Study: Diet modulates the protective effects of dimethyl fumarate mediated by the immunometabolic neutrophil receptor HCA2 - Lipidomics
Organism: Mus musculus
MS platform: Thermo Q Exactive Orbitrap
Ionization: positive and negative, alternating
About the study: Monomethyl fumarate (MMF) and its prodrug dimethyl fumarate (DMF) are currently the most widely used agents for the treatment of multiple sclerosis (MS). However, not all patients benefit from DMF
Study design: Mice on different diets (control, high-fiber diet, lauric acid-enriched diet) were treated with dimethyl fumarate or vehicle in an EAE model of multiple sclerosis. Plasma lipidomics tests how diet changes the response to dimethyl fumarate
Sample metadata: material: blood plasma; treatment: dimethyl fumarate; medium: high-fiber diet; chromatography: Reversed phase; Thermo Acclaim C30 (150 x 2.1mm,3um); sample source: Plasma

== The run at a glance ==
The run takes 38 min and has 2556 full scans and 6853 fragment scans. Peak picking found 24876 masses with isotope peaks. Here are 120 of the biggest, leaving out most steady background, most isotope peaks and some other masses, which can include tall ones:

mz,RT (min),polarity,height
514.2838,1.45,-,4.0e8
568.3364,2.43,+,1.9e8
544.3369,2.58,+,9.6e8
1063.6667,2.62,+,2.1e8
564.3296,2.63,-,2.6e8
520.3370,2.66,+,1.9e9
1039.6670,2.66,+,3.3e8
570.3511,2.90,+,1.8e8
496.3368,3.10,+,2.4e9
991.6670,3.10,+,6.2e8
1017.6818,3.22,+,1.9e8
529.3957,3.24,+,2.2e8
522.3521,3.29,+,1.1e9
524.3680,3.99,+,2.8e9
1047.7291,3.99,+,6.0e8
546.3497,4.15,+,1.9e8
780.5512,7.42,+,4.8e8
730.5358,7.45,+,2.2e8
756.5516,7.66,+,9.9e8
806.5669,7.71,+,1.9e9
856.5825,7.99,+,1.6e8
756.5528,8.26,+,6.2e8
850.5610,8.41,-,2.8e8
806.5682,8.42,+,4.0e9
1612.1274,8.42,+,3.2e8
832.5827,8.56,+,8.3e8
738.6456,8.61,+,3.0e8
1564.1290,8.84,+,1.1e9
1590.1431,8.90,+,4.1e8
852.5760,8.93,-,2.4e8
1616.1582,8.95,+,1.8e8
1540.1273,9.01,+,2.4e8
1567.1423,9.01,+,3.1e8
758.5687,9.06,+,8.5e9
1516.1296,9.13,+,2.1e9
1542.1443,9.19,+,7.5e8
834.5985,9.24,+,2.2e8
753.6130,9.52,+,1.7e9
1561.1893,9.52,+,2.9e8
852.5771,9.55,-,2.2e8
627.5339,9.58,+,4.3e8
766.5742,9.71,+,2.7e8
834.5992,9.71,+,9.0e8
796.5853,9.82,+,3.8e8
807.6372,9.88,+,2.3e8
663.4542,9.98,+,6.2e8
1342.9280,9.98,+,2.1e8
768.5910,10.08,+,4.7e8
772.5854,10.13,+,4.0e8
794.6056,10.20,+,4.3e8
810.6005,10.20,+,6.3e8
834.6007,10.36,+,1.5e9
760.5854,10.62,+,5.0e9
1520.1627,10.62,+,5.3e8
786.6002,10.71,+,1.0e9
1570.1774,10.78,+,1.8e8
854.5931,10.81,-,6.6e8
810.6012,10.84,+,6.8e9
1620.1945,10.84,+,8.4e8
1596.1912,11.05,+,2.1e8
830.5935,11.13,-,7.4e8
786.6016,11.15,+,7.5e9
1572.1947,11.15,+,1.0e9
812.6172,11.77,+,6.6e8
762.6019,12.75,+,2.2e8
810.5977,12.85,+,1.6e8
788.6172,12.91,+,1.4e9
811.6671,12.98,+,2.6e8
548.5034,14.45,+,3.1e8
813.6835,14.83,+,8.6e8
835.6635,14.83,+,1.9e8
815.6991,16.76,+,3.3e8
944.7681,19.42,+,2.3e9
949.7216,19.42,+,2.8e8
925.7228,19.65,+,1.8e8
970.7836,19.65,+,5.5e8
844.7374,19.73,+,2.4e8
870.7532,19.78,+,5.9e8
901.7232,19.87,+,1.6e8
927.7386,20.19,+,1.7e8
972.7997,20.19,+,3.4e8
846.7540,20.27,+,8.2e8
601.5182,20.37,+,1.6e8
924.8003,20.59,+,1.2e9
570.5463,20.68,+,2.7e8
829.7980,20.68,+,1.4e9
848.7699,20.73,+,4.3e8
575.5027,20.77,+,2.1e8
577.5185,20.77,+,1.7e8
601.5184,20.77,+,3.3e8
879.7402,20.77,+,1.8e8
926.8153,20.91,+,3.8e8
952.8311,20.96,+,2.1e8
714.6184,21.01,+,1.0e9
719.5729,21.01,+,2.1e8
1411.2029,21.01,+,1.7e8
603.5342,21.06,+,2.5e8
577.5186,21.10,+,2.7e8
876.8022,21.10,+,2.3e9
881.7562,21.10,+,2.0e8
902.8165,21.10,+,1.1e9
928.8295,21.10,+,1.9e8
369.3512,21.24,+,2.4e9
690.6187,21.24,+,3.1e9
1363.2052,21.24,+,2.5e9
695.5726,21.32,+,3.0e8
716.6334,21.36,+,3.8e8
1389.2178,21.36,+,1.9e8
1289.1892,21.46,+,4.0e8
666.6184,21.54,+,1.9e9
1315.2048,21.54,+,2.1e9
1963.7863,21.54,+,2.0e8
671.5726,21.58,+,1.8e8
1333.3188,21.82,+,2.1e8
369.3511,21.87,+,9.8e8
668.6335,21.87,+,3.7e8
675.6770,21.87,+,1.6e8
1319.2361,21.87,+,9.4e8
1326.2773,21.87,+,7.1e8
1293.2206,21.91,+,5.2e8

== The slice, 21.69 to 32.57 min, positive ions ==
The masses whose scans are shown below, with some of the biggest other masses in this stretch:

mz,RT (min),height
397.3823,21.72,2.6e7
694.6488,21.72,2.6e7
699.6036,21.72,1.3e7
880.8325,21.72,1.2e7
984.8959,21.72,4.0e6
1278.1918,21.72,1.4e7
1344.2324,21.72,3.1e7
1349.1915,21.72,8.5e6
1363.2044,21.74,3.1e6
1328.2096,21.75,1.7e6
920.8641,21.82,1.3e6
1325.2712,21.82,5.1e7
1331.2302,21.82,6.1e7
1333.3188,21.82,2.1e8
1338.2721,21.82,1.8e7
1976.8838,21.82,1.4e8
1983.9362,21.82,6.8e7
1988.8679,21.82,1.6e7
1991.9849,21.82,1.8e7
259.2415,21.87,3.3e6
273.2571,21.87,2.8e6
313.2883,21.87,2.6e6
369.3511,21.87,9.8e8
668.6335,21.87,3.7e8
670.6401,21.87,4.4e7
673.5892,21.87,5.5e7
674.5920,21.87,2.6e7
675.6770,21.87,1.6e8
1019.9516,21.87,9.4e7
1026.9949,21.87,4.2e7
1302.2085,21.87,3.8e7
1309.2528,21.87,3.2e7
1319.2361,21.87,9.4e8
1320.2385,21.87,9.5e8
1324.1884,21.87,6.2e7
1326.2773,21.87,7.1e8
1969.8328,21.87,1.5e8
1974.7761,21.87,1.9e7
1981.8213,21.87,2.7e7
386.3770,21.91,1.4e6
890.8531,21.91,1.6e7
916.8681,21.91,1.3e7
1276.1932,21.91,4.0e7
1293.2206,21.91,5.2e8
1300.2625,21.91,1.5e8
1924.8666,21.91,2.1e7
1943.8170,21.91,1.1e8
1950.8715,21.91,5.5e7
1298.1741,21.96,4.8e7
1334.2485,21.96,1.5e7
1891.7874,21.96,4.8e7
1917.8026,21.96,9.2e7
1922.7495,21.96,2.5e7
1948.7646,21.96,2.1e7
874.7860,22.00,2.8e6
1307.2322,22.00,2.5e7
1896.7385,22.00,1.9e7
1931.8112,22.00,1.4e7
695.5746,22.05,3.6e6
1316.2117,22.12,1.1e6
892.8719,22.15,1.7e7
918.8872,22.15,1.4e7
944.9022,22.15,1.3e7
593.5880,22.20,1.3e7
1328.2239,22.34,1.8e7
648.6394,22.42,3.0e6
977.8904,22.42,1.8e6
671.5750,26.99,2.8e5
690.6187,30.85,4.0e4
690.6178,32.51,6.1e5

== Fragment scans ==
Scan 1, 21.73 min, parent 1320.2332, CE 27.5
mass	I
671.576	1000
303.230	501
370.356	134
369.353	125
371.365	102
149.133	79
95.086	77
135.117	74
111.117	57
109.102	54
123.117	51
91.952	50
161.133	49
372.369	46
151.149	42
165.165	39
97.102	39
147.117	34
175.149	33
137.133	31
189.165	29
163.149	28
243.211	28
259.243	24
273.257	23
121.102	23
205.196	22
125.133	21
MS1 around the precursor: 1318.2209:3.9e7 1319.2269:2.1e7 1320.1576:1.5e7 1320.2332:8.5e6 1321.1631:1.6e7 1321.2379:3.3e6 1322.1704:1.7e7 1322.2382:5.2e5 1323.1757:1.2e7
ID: By mass alone: 149.133 C11H17+, 135.117 C10H15+, 123.117 C9H15+, 111.117 C8H15+, 109.102 C8H13+, 95.086 C7H11+. Formula: undetermined. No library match. The spectrum may be mixed.

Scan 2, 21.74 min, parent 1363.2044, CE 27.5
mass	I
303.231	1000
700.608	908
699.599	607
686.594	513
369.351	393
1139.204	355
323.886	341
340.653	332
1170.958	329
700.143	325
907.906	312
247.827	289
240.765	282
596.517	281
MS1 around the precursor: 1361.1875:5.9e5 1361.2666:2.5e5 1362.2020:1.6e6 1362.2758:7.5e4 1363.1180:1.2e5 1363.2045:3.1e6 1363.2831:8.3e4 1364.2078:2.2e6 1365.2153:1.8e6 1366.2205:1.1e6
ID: The ion is C94H156NO4+. This ion alone may not settle the call. Some main peaks are unassigned, so the spectrum may be mixed.

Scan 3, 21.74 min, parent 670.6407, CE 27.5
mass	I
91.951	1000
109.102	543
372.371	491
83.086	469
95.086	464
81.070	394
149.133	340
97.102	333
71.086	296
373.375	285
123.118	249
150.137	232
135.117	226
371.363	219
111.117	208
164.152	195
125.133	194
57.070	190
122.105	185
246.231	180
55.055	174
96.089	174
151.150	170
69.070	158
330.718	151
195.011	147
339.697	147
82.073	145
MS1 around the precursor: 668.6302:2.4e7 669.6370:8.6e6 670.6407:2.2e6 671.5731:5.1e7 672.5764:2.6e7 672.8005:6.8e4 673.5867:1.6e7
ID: Ion formula probably C45H82NO2+. What was isolated is the M+2 isotope of that ion.

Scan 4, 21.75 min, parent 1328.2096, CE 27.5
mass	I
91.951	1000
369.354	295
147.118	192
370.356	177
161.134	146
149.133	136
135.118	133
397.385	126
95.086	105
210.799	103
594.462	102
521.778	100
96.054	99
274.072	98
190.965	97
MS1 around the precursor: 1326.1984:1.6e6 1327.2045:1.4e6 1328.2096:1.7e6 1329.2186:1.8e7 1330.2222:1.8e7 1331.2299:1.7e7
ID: By mass alone: 161.134 C12H17+, 149.133 C11H17+, 147.118 C11H15+, 135.118 C10H15+, 95.086 C7H11+. Formula: undetermined. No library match.

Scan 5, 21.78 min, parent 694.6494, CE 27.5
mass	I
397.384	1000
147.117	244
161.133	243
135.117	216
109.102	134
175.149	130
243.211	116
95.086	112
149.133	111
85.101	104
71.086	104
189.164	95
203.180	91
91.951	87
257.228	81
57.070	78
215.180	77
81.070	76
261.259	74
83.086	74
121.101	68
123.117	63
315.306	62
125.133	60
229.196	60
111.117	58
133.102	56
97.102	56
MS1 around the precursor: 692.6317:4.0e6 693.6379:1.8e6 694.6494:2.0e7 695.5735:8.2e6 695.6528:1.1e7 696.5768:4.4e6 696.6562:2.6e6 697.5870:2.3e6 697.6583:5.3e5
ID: C47H84NO2+; most likely C47H80O2 as [M+NH4]+. No structure assigned. Class: Steroids and steroid derivatives.
Peak assignments: 57.070 C4H9+; 71.086 C5H11+; 81.070 C6H9+; 83.086 C6H11+; 85.101 C6H13+; 95.086 C7H11+; 97.102 C7H13+; 109.102 C8H13+; 111.117 C8H15+; 121.101 C9H13+; 123.117 C9H15+; 125.133 C9H17+; 133.102 C10H13+; 135.117 C10H15+; 147.117 C11H15+; 149.133 C11H17+; 161.133 C12H17+; 175.149 C13H19+; 189.164 C14H21+; 203.180 C15H23+; 215.180 C16H23+; 229.196 C17H25+; 243.211 C18H27+; 257.228 C19H29+; 261.259 C19H33+; 315.306 C23H39+; 397.384 C29H49+
Chance of each structure for C47H80O2 [M+NH4]+: CCCCCCCCC=CCC=CCCCCC(=O)OC1CCC2(C)C(=CCC3C2CCC2(C)C(C(C)CCC(CC)C(C)C)CCC32)C1 (in silico): 9%; CCCCCCCCCC=CC=CCCCCCC(=O)OC1CCC2(C)C(=CCC3C2CCC2(C)C(C(C)CCC(C)C(C)C)CCC32)C1: 4%; none of these: 87%

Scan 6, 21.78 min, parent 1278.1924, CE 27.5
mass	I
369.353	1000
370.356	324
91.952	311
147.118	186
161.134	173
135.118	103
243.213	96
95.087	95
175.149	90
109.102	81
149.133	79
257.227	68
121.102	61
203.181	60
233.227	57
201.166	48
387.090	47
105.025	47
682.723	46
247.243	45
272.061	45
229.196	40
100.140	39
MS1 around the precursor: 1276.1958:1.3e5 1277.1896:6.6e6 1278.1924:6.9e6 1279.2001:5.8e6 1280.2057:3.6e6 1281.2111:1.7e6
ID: By mass alone: 161.134 C12H17+, 149.133 C11H17+, 147.118 C11H15+, 135.118 C10H15+, 121.102 C9H13+, 109.102 C8H13+, 95.087 C7H11+. Formula: undetermined. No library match.

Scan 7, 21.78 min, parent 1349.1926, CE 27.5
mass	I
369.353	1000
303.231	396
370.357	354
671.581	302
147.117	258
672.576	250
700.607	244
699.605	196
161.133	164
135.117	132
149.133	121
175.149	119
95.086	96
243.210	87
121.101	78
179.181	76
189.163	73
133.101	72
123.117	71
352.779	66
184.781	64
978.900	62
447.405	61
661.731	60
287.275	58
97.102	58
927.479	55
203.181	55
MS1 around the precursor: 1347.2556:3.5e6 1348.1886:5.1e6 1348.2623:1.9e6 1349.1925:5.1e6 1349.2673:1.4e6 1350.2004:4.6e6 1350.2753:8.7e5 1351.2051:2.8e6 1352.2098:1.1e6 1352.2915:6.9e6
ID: By mass alone: 161.133 C12H17+, 149.133 C11H17+, 135.117 C10H15+, 123.117 C9H15+, 121.101 C9H13+, 97.102 C7H13+, 95.086 C7H11+. Formula: undetermined. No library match.

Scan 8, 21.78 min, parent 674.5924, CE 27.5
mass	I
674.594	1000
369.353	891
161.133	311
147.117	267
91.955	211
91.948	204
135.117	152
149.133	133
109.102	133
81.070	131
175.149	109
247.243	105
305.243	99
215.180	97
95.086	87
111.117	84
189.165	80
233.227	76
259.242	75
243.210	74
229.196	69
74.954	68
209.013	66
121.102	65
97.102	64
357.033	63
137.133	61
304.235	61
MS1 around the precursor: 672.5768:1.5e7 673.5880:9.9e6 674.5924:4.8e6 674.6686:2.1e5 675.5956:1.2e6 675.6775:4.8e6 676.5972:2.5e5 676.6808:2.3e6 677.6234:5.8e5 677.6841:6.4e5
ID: Probably CE 18:1, C45H78O2, as [M+Na]+. What was isolated is the M+1 isotope of that ion.

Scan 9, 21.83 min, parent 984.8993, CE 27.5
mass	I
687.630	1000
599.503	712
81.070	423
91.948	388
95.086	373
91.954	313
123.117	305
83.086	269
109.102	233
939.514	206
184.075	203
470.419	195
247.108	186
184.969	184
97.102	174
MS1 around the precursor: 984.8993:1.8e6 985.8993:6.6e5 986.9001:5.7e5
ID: triacylglycerol; TG 60:4; C63H114O6; [M+NH4]+.
Peak assignments: 81.070 C6H9+; 83.086 C6H11+; 95.086 C7H11+; 97.102 C7H13+; 109.102 C8H13+; 123.117 C9H15+; 470.419 C28H56NO4+; 599.503 C39H67O4+; 687.630 C45H83O4+

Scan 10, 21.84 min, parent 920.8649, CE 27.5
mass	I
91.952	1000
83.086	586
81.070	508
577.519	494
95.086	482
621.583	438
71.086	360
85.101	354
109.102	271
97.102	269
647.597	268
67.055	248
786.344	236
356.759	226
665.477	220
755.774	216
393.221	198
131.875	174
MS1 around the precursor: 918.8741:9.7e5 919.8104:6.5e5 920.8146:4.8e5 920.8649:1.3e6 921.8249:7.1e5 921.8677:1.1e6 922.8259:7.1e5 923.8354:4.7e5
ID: [M+NH4]+ of TG 55:1, C58H110O6 (rule-based lipid annotation).
Peak assignments: 67.055 C5H7+; 71.086 C5H11+; 81.070 C6H9+; 83.086 C6H11+; 85.101 C6H13+; 95.086 C7H11+; 97.102 C7H13+; 109.102 C8H13+; 577.519 C37H69O4+; 621.583 C40H77O4+; 647.597 C42H79O4+

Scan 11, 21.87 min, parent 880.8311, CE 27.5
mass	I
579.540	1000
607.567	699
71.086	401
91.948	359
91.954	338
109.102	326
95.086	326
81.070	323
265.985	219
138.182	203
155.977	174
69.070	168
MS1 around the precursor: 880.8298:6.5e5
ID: [M+NH4]+ of TG 52:0, C55H106O6 (rule-based lipid annotation).
Peak assignments: 69.070 C5H9+; 71.086 C5H11+; 81.070 C6H9+; 95.086 C7H11+; 109.102 C8H13+; 579.540 C37H71O4+; 607.567 C39H75O4+

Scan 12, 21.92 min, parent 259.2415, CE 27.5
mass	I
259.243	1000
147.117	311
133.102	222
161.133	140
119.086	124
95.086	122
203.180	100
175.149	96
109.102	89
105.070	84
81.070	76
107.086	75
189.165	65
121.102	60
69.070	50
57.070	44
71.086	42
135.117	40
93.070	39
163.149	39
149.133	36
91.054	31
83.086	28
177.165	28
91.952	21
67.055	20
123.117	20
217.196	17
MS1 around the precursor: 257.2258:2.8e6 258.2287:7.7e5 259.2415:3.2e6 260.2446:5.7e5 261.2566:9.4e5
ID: The ion is C19H31+.
Peak assignments: 57.070 C4H9+; 67.055 C5H7+; 69.070 C5H9+; 71.086 C5H11+; 81.070 C6H9+; 83.086 C6H11+; 91.054 C7H7+; 93.070 C7H9+; 95.086 C7H11+; 105.070 C8H9+; 107.086 C8H11+; 109.102 C8H13+; 119.086 C9H11+; 121.102 C9H13+; 123.117 C9H15+; 133.102 C10H13+; 135.117 C10H15+; 147.117 C11H15+; 149.133 C11H17+; 161.133 C12H17+; 163.149 C12H19+; 175.149 C13H19+; 177.165 C13H21+; 189.165 C14H21+; 203.180 C15H23+; 217.196 C16H25+; 259.243 C19H31+ (precursor)

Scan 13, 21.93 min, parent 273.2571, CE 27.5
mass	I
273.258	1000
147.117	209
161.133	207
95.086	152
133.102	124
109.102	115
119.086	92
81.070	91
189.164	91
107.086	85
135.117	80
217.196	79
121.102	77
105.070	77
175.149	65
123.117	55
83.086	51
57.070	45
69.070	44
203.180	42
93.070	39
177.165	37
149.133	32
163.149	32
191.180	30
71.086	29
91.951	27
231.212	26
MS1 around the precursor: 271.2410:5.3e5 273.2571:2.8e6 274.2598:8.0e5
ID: The ion is C20H33+.
Peak assignments: 57.070 C4H9+; 69.070 C5H9+; 71.086 C5H11+; 81.070 C6H9+; 83.086 C6H11+; 93.070 C7H9+; 95.086 C7H11+; 105.070 C8H9+; 107.086 C8H11+; 109.102 C8H13+; 119.086 C9H11+; 121.102 C9H13+; 123.117 C9H15+; 133.102 C10H13+; 135.117 C10H15+; 147.117 C11H15+; 149.133 C11H17+; 161.133 C12H17+; 163.149 C12H19+; 175.149 C13H19+; 177.165 C13H21+; 189.164 C14H21+; 191.180 C14H23+; 203.180 C15H23+; 217.196 C16H25+; 231.212 C17H27+; 273.258 C20H33+ (precursor)

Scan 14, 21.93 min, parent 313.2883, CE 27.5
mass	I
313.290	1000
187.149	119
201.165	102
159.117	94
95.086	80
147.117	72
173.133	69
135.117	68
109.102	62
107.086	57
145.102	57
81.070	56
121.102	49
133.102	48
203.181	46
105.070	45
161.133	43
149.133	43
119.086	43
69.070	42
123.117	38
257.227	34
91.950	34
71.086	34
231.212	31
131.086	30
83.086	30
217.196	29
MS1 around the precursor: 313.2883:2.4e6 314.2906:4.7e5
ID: The ion is C23H37+.
Peak assignments: 69.070 C5H9+; 71.086 C5H11+; 81.070 C6H9+; 83.086 C6H11+; 95.086 C7H11+; 105.070 C8H9+; 107.086 C8H11+; 109.102 C8H13+; 119.086 C9H11+; 121.102 C9H13+; 123.117 C9H15+; 131.086 C10H11+; 133.102 C10H13+; 135.117 C10H15+; 145.102 C11H13+; 147.117 C11H15+; 149.133 C11H17+; 159.117 C12H15+; 161.133 C12H17+; 173.133 C13H17+; 187.149 C14H19+; 201.165 C15H21+; 203.181 C15H23+; 217.196 C16H25+; 231.212 C17H27+; 257.227 C19H29+; 313.290 C23H37+ (precursor)

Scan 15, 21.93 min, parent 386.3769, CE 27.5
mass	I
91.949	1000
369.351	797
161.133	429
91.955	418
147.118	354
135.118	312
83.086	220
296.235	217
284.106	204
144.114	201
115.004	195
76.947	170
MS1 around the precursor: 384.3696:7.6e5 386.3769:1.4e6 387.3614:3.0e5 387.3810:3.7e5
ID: Ion formula probably C27H48N+. This ion alone may not settle the call.

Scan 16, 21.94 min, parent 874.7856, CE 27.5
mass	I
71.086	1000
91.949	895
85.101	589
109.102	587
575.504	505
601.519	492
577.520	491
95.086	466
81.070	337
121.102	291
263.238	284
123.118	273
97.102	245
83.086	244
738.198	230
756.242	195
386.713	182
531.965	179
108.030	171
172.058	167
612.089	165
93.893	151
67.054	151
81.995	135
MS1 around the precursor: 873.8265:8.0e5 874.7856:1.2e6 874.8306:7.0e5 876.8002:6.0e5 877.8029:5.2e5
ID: triacylglycerol; TG 52:3; C55H100O6; [M+NH4]+.
Peak assignments: 67.054 C5H7+; 71.086 C5H11+; 81.070 C6H9+; 83.086 C6H11+; 85.101 C6H13+; 95.086 C7H11+; 97.102 C7H13+; 108.030 C2H6NO4+; 109.102 C8H13+; 121.102 C9H13+; 123.118 C9H15+; 263.238 C18H31O+; 575.504 C37H67O4+; 577.520 C37H69O4+; 601.519 C39H69O4+

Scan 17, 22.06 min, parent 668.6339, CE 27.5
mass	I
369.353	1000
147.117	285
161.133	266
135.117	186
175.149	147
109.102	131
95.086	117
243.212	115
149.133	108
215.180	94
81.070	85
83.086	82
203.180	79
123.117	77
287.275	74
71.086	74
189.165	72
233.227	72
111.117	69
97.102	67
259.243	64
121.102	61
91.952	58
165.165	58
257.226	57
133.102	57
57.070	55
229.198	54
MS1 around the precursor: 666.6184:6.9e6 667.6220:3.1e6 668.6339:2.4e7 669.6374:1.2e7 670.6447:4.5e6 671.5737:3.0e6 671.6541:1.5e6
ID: cholesteryl ester; CE 18:1; C45H78O2; [M+NH4]+.
Peak assignments: 57.070 C4H9+; 71.086 C5H11+; 81.070 C6H9+; 83.086 C6H11+; 95.086 C7H11+; 97.102 C7H13+; 109.102 C8H13+; 111.117 C8H15+; 121.102 C9H13+; 123.117 C9H15+; 133.102 C10H13+; 135.117 C10H15+; 147.117 C11H15+; 149.133 C11H17+; 161.133 C12H17+; 165.165 C12H21+; 175.149 C13H19+; 189.165 C14H21+; 203.180 C15H23+; 215.180 C16H23+; 229.198 C17H25+; 233.227 C17H29+; 243.212 C18H27+; 257.226 C19H29+; 259.243 C19H31+; 287.275 C21H35+; 369.353 C27H45+

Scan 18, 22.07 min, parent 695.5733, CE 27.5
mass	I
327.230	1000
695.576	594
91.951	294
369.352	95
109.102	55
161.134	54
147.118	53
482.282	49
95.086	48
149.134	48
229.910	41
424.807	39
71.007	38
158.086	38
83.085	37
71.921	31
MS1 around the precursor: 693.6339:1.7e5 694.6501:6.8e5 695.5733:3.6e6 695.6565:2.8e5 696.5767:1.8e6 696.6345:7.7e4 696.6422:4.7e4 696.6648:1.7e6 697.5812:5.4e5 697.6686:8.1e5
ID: [M+Na]+ of CE 20:4, C47H76O2.
Peak assignments: 95.086 C7H11+; 109.102 C8H13+; 147.118 C11H15+; 149.134 C11H17+; 161.134 C12H17+; 695.576 C47H76NaO2+ (precursor)

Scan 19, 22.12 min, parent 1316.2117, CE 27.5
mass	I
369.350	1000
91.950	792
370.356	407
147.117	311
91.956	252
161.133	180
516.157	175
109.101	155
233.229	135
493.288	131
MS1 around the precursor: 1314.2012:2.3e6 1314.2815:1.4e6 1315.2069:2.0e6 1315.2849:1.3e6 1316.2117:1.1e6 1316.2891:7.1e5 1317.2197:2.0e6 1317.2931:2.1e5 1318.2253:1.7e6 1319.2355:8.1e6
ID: By mass alone: 161.133 C12H17+, 147.117 C11H15+, 109.101 C8H13+. Formula: undetermined. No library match.

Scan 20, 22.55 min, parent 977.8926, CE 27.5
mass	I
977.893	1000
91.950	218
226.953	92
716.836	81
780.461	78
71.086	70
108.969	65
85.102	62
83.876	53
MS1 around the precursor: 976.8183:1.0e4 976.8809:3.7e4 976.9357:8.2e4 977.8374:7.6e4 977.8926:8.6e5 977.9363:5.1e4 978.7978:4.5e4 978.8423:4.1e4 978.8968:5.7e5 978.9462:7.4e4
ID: By mass alone: 85.102 C6H13+, 71.086 C5H11+. Formula: undetermined. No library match.

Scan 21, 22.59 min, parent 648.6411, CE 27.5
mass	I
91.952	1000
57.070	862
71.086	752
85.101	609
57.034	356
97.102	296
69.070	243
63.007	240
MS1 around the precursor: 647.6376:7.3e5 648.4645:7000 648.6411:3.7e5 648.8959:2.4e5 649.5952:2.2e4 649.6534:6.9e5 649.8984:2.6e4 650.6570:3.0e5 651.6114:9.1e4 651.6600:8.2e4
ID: By mass alone: 97.102 C7H13+, 85.101 C6H13+, 71.086 C5H11+, 69.070 C5H9+, 57.070 C4H9+, 57.034 C3H5O+. Formula: undetermined. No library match.

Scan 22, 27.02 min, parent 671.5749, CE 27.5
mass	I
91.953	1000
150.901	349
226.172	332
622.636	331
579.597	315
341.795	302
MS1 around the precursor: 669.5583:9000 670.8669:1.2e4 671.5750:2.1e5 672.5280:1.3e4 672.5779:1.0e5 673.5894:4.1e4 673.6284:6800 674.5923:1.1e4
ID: Likely inorganic or metal-containing ion.

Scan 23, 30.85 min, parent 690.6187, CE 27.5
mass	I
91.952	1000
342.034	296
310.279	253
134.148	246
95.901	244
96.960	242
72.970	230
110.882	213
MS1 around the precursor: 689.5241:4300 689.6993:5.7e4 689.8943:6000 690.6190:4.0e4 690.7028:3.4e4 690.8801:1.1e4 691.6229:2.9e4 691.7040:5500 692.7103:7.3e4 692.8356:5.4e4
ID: Likely inorganic or metal-containing ion. The spectrum may be mixed.

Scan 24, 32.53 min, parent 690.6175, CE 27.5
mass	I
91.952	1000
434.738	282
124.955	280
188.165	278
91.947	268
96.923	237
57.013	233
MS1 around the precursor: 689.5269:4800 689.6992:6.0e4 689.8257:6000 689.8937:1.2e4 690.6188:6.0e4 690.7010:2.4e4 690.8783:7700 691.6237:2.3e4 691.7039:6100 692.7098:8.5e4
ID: Ion formula probably C47H80NO2+. Some main peaks are unassigned, so the spectrum may be mixed.

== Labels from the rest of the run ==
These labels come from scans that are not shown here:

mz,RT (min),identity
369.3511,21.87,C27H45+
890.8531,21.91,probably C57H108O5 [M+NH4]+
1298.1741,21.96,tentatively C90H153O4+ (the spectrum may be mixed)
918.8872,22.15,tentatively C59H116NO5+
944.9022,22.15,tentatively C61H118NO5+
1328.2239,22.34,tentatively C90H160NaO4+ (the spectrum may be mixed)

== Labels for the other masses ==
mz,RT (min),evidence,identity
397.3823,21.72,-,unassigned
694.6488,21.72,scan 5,probably C47H80O2 [M+NH4]+
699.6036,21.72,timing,probably [M+Na]+ of the molecule that gives 694.6488 (C47H80O2)
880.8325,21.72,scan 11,"TG 52:0, C55H106O6 [M+NH4]+"
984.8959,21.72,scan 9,"TG 60:4, C63H114O6 [M+NH4]+"
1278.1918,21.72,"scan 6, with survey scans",probably an isotope peak of 1277.1890
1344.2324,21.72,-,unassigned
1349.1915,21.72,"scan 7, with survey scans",probably an isotope peak of 1348.1836
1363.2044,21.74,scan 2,probably C94H156NO4+ (the spectrum may be mixed)
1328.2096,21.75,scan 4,unassigned
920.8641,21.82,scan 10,"TG 55:1, C58H110O6 [M+NH4]+"
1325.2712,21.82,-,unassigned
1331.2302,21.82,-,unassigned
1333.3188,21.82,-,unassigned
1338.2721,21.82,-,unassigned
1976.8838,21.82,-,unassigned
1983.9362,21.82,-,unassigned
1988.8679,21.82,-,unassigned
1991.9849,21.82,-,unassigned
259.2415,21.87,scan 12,C19H31+
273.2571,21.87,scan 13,C20H33+
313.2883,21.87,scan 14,C23H37+
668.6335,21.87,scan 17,"CE 18:1, C45H78O2 [M+NH4]+"
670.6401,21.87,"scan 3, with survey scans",probably an isotope peak of 668.6335
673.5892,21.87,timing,probably [M+Na]+ of the molecule that gives 668.6335 (CE 18:1)
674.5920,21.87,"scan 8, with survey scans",probably an isotope peak of 673.5892
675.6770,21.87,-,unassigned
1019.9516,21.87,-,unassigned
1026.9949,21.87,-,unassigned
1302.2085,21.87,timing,probably [2M+H]+ of the molecule that gives 668.6335 (CE 18:1)
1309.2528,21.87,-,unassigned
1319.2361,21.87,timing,probably [2M+NH4]+ of the molecule that gives 668.6335 (CE 18:1)
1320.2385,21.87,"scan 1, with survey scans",probably an isotope peak of 1319.2361
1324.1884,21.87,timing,probably [2M+Na]+ of the molecule that gives 668.6335 (CE 18:1)
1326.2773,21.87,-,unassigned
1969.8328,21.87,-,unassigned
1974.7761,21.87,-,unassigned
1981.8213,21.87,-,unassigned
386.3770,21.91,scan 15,tentatively C27H48N+
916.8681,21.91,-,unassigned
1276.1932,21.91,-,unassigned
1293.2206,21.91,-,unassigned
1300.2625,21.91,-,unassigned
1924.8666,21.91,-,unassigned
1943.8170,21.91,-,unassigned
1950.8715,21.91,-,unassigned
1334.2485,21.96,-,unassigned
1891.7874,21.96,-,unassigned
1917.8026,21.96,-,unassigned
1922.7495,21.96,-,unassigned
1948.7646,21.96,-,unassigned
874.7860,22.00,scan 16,"TG 52:3, C55H100O6 [M+NH4]+"
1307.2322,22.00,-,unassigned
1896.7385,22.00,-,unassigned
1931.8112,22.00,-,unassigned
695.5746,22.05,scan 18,"CE 20:4, C47H76O2 [M+Na]+"
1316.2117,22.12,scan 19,unassigned
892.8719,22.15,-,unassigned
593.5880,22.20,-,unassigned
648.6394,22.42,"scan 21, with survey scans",probably an isotope peak of 647.6360
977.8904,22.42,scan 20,unassigned
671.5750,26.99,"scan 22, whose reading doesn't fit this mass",unassigned
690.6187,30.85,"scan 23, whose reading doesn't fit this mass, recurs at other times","unassigned (perhaps background, or a peak's tail)"
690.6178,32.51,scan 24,tentatively C47H80NO2+ (the spectrum may be mixed)

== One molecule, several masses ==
- At 21.72 min, 2 masses probably come from one molecule, C47H80O2: 694.6488 [M+NH4]+ and 699.6036 [M+Na]+.
- At 21.87 min, 5 masses probably come from one molecule, CE 18:1 (C45H78O2): 668.6335 [M+NH4]+, 673.5892 [M+Na]+, 1302.2085 [2M+H]+, 1324.1884 [2M+Na]+ and 1319.2361 [2M+NH4]+.